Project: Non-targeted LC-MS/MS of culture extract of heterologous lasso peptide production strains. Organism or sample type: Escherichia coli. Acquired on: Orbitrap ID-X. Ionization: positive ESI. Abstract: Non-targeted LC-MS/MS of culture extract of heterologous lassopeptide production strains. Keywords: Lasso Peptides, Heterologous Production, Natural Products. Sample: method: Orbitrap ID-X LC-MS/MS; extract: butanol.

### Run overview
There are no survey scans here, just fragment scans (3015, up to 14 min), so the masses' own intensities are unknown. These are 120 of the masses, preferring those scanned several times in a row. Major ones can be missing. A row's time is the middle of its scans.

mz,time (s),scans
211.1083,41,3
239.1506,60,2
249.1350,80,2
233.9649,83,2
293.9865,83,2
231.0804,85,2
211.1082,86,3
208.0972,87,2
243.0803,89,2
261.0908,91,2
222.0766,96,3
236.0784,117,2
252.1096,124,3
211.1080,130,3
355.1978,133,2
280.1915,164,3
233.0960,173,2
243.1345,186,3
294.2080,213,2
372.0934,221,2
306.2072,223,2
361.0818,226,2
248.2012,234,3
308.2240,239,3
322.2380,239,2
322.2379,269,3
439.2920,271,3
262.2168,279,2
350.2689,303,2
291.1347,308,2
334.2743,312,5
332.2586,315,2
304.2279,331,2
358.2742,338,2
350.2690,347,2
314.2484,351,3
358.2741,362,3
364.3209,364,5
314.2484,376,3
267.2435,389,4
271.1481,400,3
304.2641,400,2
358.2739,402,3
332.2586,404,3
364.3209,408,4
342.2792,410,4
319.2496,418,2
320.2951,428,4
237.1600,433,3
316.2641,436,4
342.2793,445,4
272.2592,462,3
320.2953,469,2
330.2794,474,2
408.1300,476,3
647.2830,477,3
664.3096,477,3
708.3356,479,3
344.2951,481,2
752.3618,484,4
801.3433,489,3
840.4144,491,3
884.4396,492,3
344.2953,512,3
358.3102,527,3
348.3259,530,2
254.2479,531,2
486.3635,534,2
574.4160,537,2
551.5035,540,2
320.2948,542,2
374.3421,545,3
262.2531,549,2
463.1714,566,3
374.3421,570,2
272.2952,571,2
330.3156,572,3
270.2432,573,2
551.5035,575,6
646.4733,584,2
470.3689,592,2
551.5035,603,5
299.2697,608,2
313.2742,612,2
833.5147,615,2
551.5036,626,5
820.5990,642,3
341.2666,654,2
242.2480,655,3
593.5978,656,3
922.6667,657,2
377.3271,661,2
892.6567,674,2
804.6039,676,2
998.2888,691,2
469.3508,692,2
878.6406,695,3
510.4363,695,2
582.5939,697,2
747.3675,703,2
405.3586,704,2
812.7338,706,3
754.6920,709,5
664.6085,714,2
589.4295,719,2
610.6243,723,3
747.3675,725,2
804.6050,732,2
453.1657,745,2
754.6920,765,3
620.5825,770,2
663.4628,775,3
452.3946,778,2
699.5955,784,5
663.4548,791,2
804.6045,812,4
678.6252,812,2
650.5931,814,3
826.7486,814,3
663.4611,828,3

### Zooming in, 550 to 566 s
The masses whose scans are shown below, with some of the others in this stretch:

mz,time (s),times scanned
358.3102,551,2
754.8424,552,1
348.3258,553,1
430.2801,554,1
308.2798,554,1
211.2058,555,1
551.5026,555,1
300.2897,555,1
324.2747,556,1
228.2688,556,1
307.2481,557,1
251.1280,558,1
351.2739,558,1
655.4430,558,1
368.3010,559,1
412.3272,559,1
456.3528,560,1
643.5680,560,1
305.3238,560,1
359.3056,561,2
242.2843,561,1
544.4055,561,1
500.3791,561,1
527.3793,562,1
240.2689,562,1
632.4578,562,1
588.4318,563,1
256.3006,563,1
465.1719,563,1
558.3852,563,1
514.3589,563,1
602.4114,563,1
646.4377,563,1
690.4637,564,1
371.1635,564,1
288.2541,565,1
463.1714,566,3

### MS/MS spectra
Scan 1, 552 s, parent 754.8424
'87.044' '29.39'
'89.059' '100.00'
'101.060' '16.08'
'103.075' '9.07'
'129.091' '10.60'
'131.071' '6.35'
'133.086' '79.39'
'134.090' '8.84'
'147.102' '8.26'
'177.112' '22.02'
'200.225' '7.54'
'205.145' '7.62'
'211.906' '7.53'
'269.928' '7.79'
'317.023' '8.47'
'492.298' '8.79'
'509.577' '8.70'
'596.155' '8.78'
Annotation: Fragments with one fitting formula: 147.102 C7H15O3+, 133.086 C6H13O3+, 129.091 C7H13O2+, 103.075 C5H11O2+, 101.060 C5H9O2+, 89.059 C4H9O2+, 87.044 C4H7O2+. Commonly read as 133.086 (polyethylene glycol unit), 89.059 (polyethylene glycol unit), though other structures fit.

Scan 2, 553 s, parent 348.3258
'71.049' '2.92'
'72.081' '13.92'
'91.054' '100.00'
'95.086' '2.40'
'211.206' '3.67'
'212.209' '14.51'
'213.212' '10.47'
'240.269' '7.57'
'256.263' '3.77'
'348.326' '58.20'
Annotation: Likely formula C23H42NO ([M]+, ion C23H42NO+). Confidence 0.87. Class: Benzene and substituted derivatives.
Peaks: 348.326 C23H42NO+ precursor | 240.269 C16H34N+ | 91.054 C7H7+ | 72.081 C4H10N+

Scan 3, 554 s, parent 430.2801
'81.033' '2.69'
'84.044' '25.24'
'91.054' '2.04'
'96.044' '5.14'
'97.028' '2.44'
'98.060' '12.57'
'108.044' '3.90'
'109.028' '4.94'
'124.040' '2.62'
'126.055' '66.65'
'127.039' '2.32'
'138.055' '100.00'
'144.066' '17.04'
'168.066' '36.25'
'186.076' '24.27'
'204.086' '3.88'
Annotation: Composition C22H40NO7+; not identified further. Confidence 0.99. Class: Organooxygen compounds.
Possible structures for C22H41NO8 [M+H-H2O]+ (probability): CCCCCCCCCCCC(O)CC(=O)OC1C(O)C(CO)OC(O)C1NC(C)=O: 0.09 | something else: 0.91
Peaks: 186.076 C8H12NO4+ | 168.066 C8H10NO3+ | 144.066 C6H10NO3+ | 138.055 C7H8NO2+ | 126.055 C6H8NO2+ | 109.028 C6H5O2+ | 98.060 C5H8NO+ | 96.044 C5H6NO+ | 84.044 C4H6NO+

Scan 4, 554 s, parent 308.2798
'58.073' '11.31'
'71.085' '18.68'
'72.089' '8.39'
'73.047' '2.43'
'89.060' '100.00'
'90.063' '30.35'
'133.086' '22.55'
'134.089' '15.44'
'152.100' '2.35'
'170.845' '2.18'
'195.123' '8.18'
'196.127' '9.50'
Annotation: Tentatively 2-[2-(2-decoxyethoxy)ethoxy]ethanol, CCCCCCCCCCOCCOCCOCCO or a related isomer (C16H34O4, [M+NH4]+). Confidence 0.53. Class: Organooxygen compounds.
Peaks: 71.085 C5H11+

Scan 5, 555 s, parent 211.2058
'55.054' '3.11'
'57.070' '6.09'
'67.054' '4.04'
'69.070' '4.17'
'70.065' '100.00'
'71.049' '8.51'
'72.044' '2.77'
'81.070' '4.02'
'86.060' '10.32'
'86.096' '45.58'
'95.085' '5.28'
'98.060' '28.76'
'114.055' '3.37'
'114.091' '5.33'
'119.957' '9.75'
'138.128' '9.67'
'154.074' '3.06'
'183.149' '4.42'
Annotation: Fragments with one fitting formula: 138.128 C9H16N+, 95.085 C7H11+, 71.049 C4H7O+, 57.070 C4H9+.

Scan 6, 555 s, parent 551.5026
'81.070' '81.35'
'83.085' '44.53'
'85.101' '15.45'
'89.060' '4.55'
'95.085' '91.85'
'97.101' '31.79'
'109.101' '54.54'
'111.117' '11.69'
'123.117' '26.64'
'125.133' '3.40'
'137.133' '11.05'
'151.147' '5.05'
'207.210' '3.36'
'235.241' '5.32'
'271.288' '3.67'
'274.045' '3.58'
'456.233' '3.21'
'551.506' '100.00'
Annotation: Best ion formula, uncertain: C35H67O4+. Confidence 0.70. Class: Glycerolipids.
Peaks: 551.506 C35H67O4+ precursor | 235.241 C17H31+ | 151.147 C11H19+ | 137.133 C10H17+ | 123.117 C9H15+ | 111.117 C8H15+ | 109.101 C8H13+ | 97.101 C7H13+ | 95.085 C7H11+ | 85.101 C6H13+ | 83.085 C6H11+ | 81.070 C6H9+

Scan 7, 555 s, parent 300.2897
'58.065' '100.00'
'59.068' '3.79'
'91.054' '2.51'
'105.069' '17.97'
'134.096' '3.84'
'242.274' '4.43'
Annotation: Likely formula C18H37NO2 ([M+H]+, ion C18H38NO2+). Confidence 0.87.
Possible structures for C18H37NO2 [M+H]+ (probability): 1-(dimethylamino)tetradecan-3-yl acetate, CCCCCCCCCCCC(CCN(C)C)OC(C)=O: 0.26 | something else: 0.74
Peaks: 105.069 C8H9+ | 58.065 C3H8N+

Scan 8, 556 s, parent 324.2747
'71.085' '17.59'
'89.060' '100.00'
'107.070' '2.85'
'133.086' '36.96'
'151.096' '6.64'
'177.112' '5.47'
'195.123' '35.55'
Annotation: [M+NH4]+ of C16H34O5; best candidate, uncertain: CCCCCCCCOCCOCCOCCOCCO. Confidence 0.62. Class: Organooxygen compounds.
Possible structures for C16H34O5 [M+NH4]+ (probability): CCCCCCCCOCCOCCOCCOCCO: 0.62 | something else: 0.38
Peaks: 195.123 C8H19O5+ | 177.112 C8H17O4+ | 151.096 C6H15O4+ | 133.086 C6H13O3+ | 89.060 C4H9O2+ | 71.085 C5H11+

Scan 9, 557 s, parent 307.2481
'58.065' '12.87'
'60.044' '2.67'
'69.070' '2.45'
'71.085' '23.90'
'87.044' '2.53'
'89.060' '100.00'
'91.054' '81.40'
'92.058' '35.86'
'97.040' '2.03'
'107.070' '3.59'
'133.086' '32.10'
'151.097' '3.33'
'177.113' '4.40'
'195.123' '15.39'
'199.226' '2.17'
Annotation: Appears at about the same time as scan 8, and together they fit one molecule, C16H34O5, as [M+NH4]+ there and [M+H]+ here. [M+H]+ of C16H34O5; best candidate, uncertain: CCCCCCCCOCCOCCOCCOCCO. Confidence 0.69. Class: Organooxygen compounds.
Possible structures for C16H34O5 [M+H]+ (probability): CCCCCCCCOCCOCCOCCOCCO: 0.69 | something else: 0.31
Peaks: 195.123 C8H19O5+ | 133.086 C6H13O3+ | 91.054 C7H7+ | 89.060 C4H9O2+ | 71.085 C5H11+

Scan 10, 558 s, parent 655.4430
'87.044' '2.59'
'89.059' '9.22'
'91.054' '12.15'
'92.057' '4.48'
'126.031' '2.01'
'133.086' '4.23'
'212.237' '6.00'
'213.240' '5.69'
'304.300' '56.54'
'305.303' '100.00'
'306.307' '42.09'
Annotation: Fragments with one fitting formula: 91.054 C7H7+, 89.059 C4H9O2+.

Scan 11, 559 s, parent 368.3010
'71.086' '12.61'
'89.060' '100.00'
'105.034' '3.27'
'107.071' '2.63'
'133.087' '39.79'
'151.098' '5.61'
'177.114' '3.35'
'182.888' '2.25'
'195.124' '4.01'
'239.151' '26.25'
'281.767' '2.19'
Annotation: Composition C18H42NO6+; not identified further. This ion alone may not settle the call. Confidence 0.93.
Peaks: 133.087 C6H13O3+ | 89.060 C4H9O2+ | 71.086 C5H11+

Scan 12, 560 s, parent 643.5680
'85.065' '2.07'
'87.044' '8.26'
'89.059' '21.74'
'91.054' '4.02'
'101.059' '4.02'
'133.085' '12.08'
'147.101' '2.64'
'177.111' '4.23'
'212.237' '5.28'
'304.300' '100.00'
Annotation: Fragments with one fitting formula: 133.085 C6H13O3+, 89.059 C4H9O2+, 87.044 C4H7O2+. Commonly read as 89.059 (polyethylene glycol unit), though other structures fit.

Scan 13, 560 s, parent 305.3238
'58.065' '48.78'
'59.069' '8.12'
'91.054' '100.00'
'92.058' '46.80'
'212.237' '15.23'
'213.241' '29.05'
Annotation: Fragments with one fitting formula: 91.054 C7H7+, 58.065 C3H8N+. Commonly read as 91.054 (benzyl or tropylium), though other structures fit.

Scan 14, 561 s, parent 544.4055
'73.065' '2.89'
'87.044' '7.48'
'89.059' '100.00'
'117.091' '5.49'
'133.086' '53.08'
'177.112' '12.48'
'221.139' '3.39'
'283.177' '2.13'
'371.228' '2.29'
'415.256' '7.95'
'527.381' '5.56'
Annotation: [M+NH4]+ of C26H54O10; best candidate, uncertain: CCCCCCCCOCCOCCOCCOCCOCCOCCOCCOCCOCCO. Confidence 0.66. Class: Organooxygen compounds.
Possible structures for C26H54O10 [M+NH4]+ (probability): CCCCCCCCOCCOCCOCCOCCOCCOCCOCCOCCOCCO: 0.66 | CCCCC(CC)COCCOCCOCCOCCOCCOCCOCCOCCOCCO: 0.04 | something else: 0.30
Peaks: 177.112 C8H17O4+ | 133.086 C6H13O3+ | 117.091 C6H13O2+ | 89.059 C4H9O2+ | 87.044 C4H7O2+

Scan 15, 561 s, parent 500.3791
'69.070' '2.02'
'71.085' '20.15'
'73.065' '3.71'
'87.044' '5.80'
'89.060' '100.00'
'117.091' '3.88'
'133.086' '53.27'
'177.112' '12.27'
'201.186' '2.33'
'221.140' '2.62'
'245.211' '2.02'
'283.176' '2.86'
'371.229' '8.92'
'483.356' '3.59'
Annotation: [M+NH4]+ of C24H50O9; best candidate, uncertain: CCCCCCCCOCCOCCOCCOCCOCCOCCOCCOCCO. Confidence 0.65. Class: Organooxygen compounds.
Possible structures for C24H50O9 [M+NH4]+ (probability): CCCCCCCCOCCOCCOCCOCCOCCOCCOCCOCCO: 0.65 | something else: 0.35
Peaks: 177.112 C8H17O4+ | 133.086 C6H13O3+ | 89.060 C4H9O2+ | 87.044 C4H7O2+ | 71.085 C5H11+

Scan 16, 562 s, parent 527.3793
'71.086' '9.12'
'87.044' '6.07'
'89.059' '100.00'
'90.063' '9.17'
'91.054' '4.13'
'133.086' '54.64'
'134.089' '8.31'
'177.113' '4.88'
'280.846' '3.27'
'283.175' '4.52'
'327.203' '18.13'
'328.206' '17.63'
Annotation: Comes out with scan 14, and together they fit one molecule, C26H54O10, as [M+NH4]+ there and [M+H]+ here. The ion is then C26H55O10+.
Possible structures for C26H54O10 [M+H]+ (probability): CCCCCCCCOCCOCCOCCOCCOCCOCCOCCOCCOCCO: 0.36 | something else: 0.64
Peaks: 283.175 C12H27O7+ | 177.113 C8H17O4+ | 133.086 C6H13O3+ | 91.054 C7H7+ | 89.059 C4H9O2+ | 87.044 C4H7O2+ | 71.086 C5H11+

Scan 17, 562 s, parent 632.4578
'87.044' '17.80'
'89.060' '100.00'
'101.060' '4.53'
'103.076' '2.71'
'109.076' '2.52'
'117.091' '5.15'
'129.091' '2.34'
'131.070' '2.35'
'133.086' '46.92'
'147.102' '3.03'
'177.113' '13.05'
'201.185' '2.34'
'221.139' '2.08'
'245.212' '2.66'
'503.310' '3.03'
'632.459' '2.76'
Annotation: [M+NH4]+ of C30H62O12; best candidate, uncertain: CCCCCCCCOCCOCCOCCOCCOCCOCCOCCOCCOCCOCCOCCO. Confidence 0.60. Class: Organooxygen compounds.
Possible structures for C30H62O12 [M+NH4]+ (probability): CCCCCCCCOCCOCCOCCOCCOCCOCCOCCOCCOCCOCCOCCO: 0.60 | something else: 0.40
Peaks: 632.459 C30H66NO12+ precursor | 177.113 C8H17O4+ | 133.086 C6H13O3+ | 117.091 C6H13O2+ | 101.060 C5H9O2+ | 89.060 C4H9O2+ | 87.044 C4H7O2+

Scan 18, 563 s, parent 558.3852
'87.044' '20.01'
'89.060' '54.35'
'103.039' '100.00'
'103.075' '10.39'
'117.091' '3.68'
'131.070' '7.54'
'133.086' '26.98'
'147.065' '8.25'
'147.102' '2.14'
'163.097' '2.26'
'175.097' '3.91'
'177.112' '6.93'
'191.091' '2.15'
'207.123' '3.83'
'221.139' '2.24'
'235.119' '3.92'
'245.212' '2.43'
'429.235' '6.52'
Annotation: [M+NH4]+ of C26H52O11; best candidate, uncertain: CCCCCCCCOCCOCCOCCOCCOCCOCCOCCOCCOCC(=O)O. Confidence 0.52. Class: Carboxylic acids and derivatives.
Possible structures for C26H52O11 [M+NH4]+ (probability): CCCCCCCCOCCOCCOCCOCCOCCOCCOCCOCCOCC(=O)O: 0.52 | something else: 0.48
Peaks: 177.112 C8H17O4+ | 147.065 C6H11O4+ | 133.086 C6H13O3+ | 131.070 C6H11O3+ | 103.075 C5H11O2+ | 103.039 C4H7O3+ | 89.060 C4H9O2+ | 87.044 C4H7O2+

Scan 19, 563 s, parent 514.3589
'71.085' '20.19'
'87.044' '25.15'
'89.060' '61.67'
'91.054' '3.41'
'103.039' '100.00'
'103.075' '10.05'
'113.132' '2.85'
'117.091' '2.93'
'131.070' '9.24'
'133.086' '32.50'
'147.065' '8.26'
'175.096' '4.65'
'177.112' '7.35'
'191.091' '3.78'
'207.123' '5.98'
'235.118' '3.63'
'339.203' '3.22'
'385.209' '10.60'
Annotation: [M+NH4]+ of C24H48O10; best candidate, uncertain: CCCCCCCCOCCOCCOCCOCCOCCOCCOCCOCC(=O)O. Confidence 0.52. Class: Carboxylic acids and derivatives.
Possible structures for C24H48O10 [M+NH4]+ (probability): CCCCCCCCOCCOCCOCCOCCOCCOCCOCCOCC(=O)O: 0.52 | something else: 0.48
Peaks: 207.123 C9H19O5+ | 177.112 C8H17O4+ | 175.096 C8H15O4+ | 147.065 C6H11O4+ | 133.086 C6H13O3+ | 131.070 C6H11O3+ | 103.075 C5H11O2+ | 103.039 C4H7O3+ | 89.060 C4H9O2+ | 87.044 C4H7O2+ | 71.085 C5H11+

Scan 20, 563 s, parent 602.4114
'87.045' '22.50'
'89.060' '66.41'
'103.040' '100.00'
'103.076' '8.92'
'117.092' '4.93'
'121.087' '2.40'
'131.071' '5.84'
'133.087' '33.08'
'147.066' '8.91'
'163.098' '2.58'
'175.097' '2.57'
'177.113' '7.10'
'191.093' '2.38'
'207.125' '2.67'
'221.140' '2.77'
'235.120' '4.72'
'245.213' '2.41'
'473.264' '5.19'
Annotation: Likely formula C28H56O12 ([M+NH4]+, ion C28H60NO12+). Confidence 0.99. Class: Carboxylic acids and derivatives.
Possible structures for C28H56O12 [M+NH4]+ (probability): CCCCCCCCOCCOCCOCCOCCOCCOCCOCCOCCOCCOCC(=O)O: 0.43 | CCCCOCCOCCOCCOCCOCCOCCOCCOCCOCCOCC(=O)OC(C)(C)C: 0.08 | something else: 0.49
Peaks: 117.092 C6H13O2+ | 103.076 C5H11O2+ | 103.040 C4H7O3+ | 89.060 C4H9O2+ | 87.045 C4H7O2+

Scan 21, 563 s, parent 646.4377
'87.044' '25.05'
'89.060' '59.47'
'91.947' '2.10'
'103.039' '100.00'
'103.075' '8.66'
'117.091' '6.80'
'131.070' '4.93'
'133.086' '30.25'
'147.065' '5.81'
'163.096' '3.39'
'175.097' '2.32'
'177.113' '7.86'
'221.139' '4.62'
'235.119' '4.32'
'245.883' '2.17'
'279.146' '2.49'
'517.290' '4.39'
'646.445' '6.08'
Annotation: Likely formula C30H60O13 ([M+NH4]+, ion C30H64NO13+). Confidence 0.99. Class: Carboxylic acids and derivatives.
Possible structures for C30H60O13 [M+NH4]+ (probability): CCCCCCCCOCCOCCOCCOCCOCCOCCOCCOCCOCCOCCOCC(=O)O: 0.23 | CCCCOCCOCCOCCOCCOCCOCCOCCOCCOCCOCCOCC(=O)OC(C)(C)C: 0.22 | something else: 0.55
Peaks: 177.113 C8H17O4+ | 147.065 C6H11O4+ | 133.086 C6H13O3+ | 131.070 C6H11O3+ | 117.091 C6H13O2+ | 103.075 C5H11O2+ | 103.039 C4H7O3+ | 89.060 C4H9O2+ | 87.044 C4H7O2+

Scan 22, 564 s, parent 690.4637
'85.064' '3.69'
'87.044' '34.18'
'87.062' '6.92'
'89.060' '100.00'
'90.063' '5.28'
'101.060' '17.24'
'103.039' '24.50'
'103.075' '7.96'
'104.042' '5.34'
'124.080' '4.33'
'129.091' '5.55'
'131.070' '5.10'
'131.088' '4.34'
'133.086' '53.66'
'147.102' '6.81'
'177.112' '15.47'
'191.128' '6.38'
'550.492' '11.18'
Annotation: Likely formula C32H64O14 ([M+NH4]+, ion C32H68NO14+). Confidence 0.94.
Peaks: 191.128 C9H19O4+ | 177.112 C8H17O4+ | 147.102 C7H15O3+ | 133.086 C6H13O3+ | 131.070 C6H11O3+ | 129.091 C7H13O2+ | 103.075 C5H11O2+ | 103.039 C4H7O3+ | 101.060 C5H9O2+ | 89.060 C4H9O2+ | 87.044 C4H7O2+

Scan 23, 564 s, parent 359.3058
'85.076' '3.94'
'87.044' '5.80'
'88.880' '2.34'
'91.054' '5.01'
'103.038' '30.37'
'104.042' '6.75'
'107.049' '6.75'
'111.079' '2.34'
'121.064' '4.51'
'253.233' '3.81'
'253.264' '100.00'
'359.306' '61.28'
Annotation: Composition C23H39N2O+; not identified further. A better scan would help confirm this. Confidence 0.94.
Peaks: 359.306 C23H39N2O+ precursor | 253.264 C16H33N2+ | 121.064 C8H9O+ | 107.049 C7H7O+ | 91.054 C7H7+

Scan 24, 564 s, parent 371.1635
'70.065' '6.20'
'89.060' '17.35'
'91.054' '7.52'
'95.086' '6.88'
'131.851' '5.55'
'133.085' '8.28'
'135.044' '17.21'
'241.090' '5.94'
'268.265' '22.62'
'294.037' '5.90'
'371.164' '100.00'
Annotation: Fragments with one fitting formula: 95.086 C7H11+, 91.054 C7H7+, 89.060 C4H9O2+, 70.065 C4H8N+. Commonly read as 91.054 (benzyl or tropylium), 89.060 (polyethylene glycol unit), 70.065 (proline immonium), though other structures fit.

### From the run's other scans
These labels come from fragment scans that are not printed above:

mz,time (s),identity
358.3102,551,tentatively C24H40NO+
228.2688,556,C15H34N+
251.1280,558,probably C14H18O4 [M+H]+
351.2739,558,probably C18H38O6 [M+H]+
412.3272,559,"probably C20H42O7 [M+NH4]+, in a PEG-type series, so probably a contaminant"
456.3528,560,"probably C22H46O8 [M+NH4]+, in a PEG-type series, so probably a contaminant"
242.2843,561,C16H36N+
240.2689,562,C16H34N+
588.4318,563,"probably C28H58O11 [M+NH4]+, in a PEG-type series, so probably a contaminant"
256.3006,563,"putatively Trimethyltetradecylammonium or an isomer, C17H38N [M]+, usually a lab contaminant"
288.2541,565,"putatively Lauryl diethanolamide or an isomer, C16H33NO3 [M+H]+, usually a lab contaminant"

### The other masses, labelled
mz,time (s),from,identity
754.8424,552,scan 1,unassigned
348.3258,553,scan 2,probably C23H42NO [M]+
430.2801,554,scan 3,C22H40NO7+
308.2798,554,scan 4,"tentatively 2-[2-(2-decoxyethoxy)ethoxy]ethanol or an isomer, C16H34O4 [M+NH4]+, usually a lab contaminant"
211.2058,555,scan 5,unassigned
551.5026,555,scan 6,tentatively C35H67O4+
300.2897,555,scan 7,probably C18H37NO2 [M+H]+
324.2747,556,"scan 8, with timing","probably [M+NH4]+ of the molecule that gives 307.2481 (tentatively CCCCCCCCOCCOCCOCCOCCO), usually a lab contaminant"
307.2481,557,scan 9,"tentatively CCCCCCCCOCCOCCOCCOCCO, C16H34O5 [M+H]+, usually a lab contaminant"
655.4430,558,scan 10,unassigned
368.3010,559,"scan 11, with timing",probably [M+NH4]+ of the molecule that gives 351.2739 (C18H38O6)
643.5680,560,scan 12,unassigned
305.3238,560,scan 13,unassigned
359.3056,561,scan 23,probably C23H39N2O+
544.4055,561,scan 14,"tentatively CCCCCCCCOCCOCCOCCOCCOCCOCCOCCOCCOCCO, C26H54O10 [M+NH4]+, usually a lab contaminant"
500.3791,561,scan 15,"tentatively CCCCCCCCOCCOCCOCCOCCOCCOCCOCCOCCO, C24H50O9 [M+NH4]+, usually a lab contaminant"
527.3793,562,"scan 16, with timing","probably [M+H]+ of the molecule that gives 544.4055 (tentatively CCCCCCCCOCCOCCOCCOCCOCCOCCOCCOCCOCCO), usually a lab contaminant"
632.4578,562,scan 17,"tentatively CCCCCCCCOCCOCCOCCOCCOCCOCCOCCOCCOCCOCCOCCO, C30H62O12 [M+NH4]+, usually a lab contaminant"
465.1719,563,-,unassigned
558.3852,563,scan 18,"tentatively CCCCCCCCOCCOCCOCCOCCOCCOCCOCCOCCOCC(=O)O, C26H52O11 [M+NH4]+, usually a lab contaminant"
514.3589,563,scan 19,"tentatively CCCCCCCCOCCOCCOCCOCCOCCOCCOCCOCC(=O)O, C24H48O10 [M+NH4]+, usually a lab contaminant"
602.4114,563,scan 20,"probably C28H56O12 [M+NH4]+, in a PEG-type series, so probably a contaminant"
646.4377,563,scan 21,"probably C30H60O13 [M+NH4]+, in a PEG-type series, so probably a contaminant"
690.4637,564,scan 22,"probably C32H64O14 [M+NH4]+, in a PEG-type series, so probably a contaminant"
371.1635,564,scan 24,unassigned
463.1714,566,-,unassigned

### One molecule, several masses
- At 557 s, 2 masses probably come from one molecule, tentatively CCCCCCCCOCCOCCOCCOCCO (C16H34O5), usually a lab contaminant: 307.2481 [M+H]+ and 324.2747 [M+NH4]+.
- At 558 s, 2 masses probably come from one molecule, C18H38O6: 351.2739 [M+H]+ and 368.3010 [M+NH4]+.
- At 561 s, 2 masses probably come from one molecule, tentatively CCCCCCCCOCCOCCOCCOCCOCCOCCOCCOCCOCCO (C26H54O10), usually a lab contaminant: 544.4055 [M+NH4]+ and 527.3793 [M+H]+.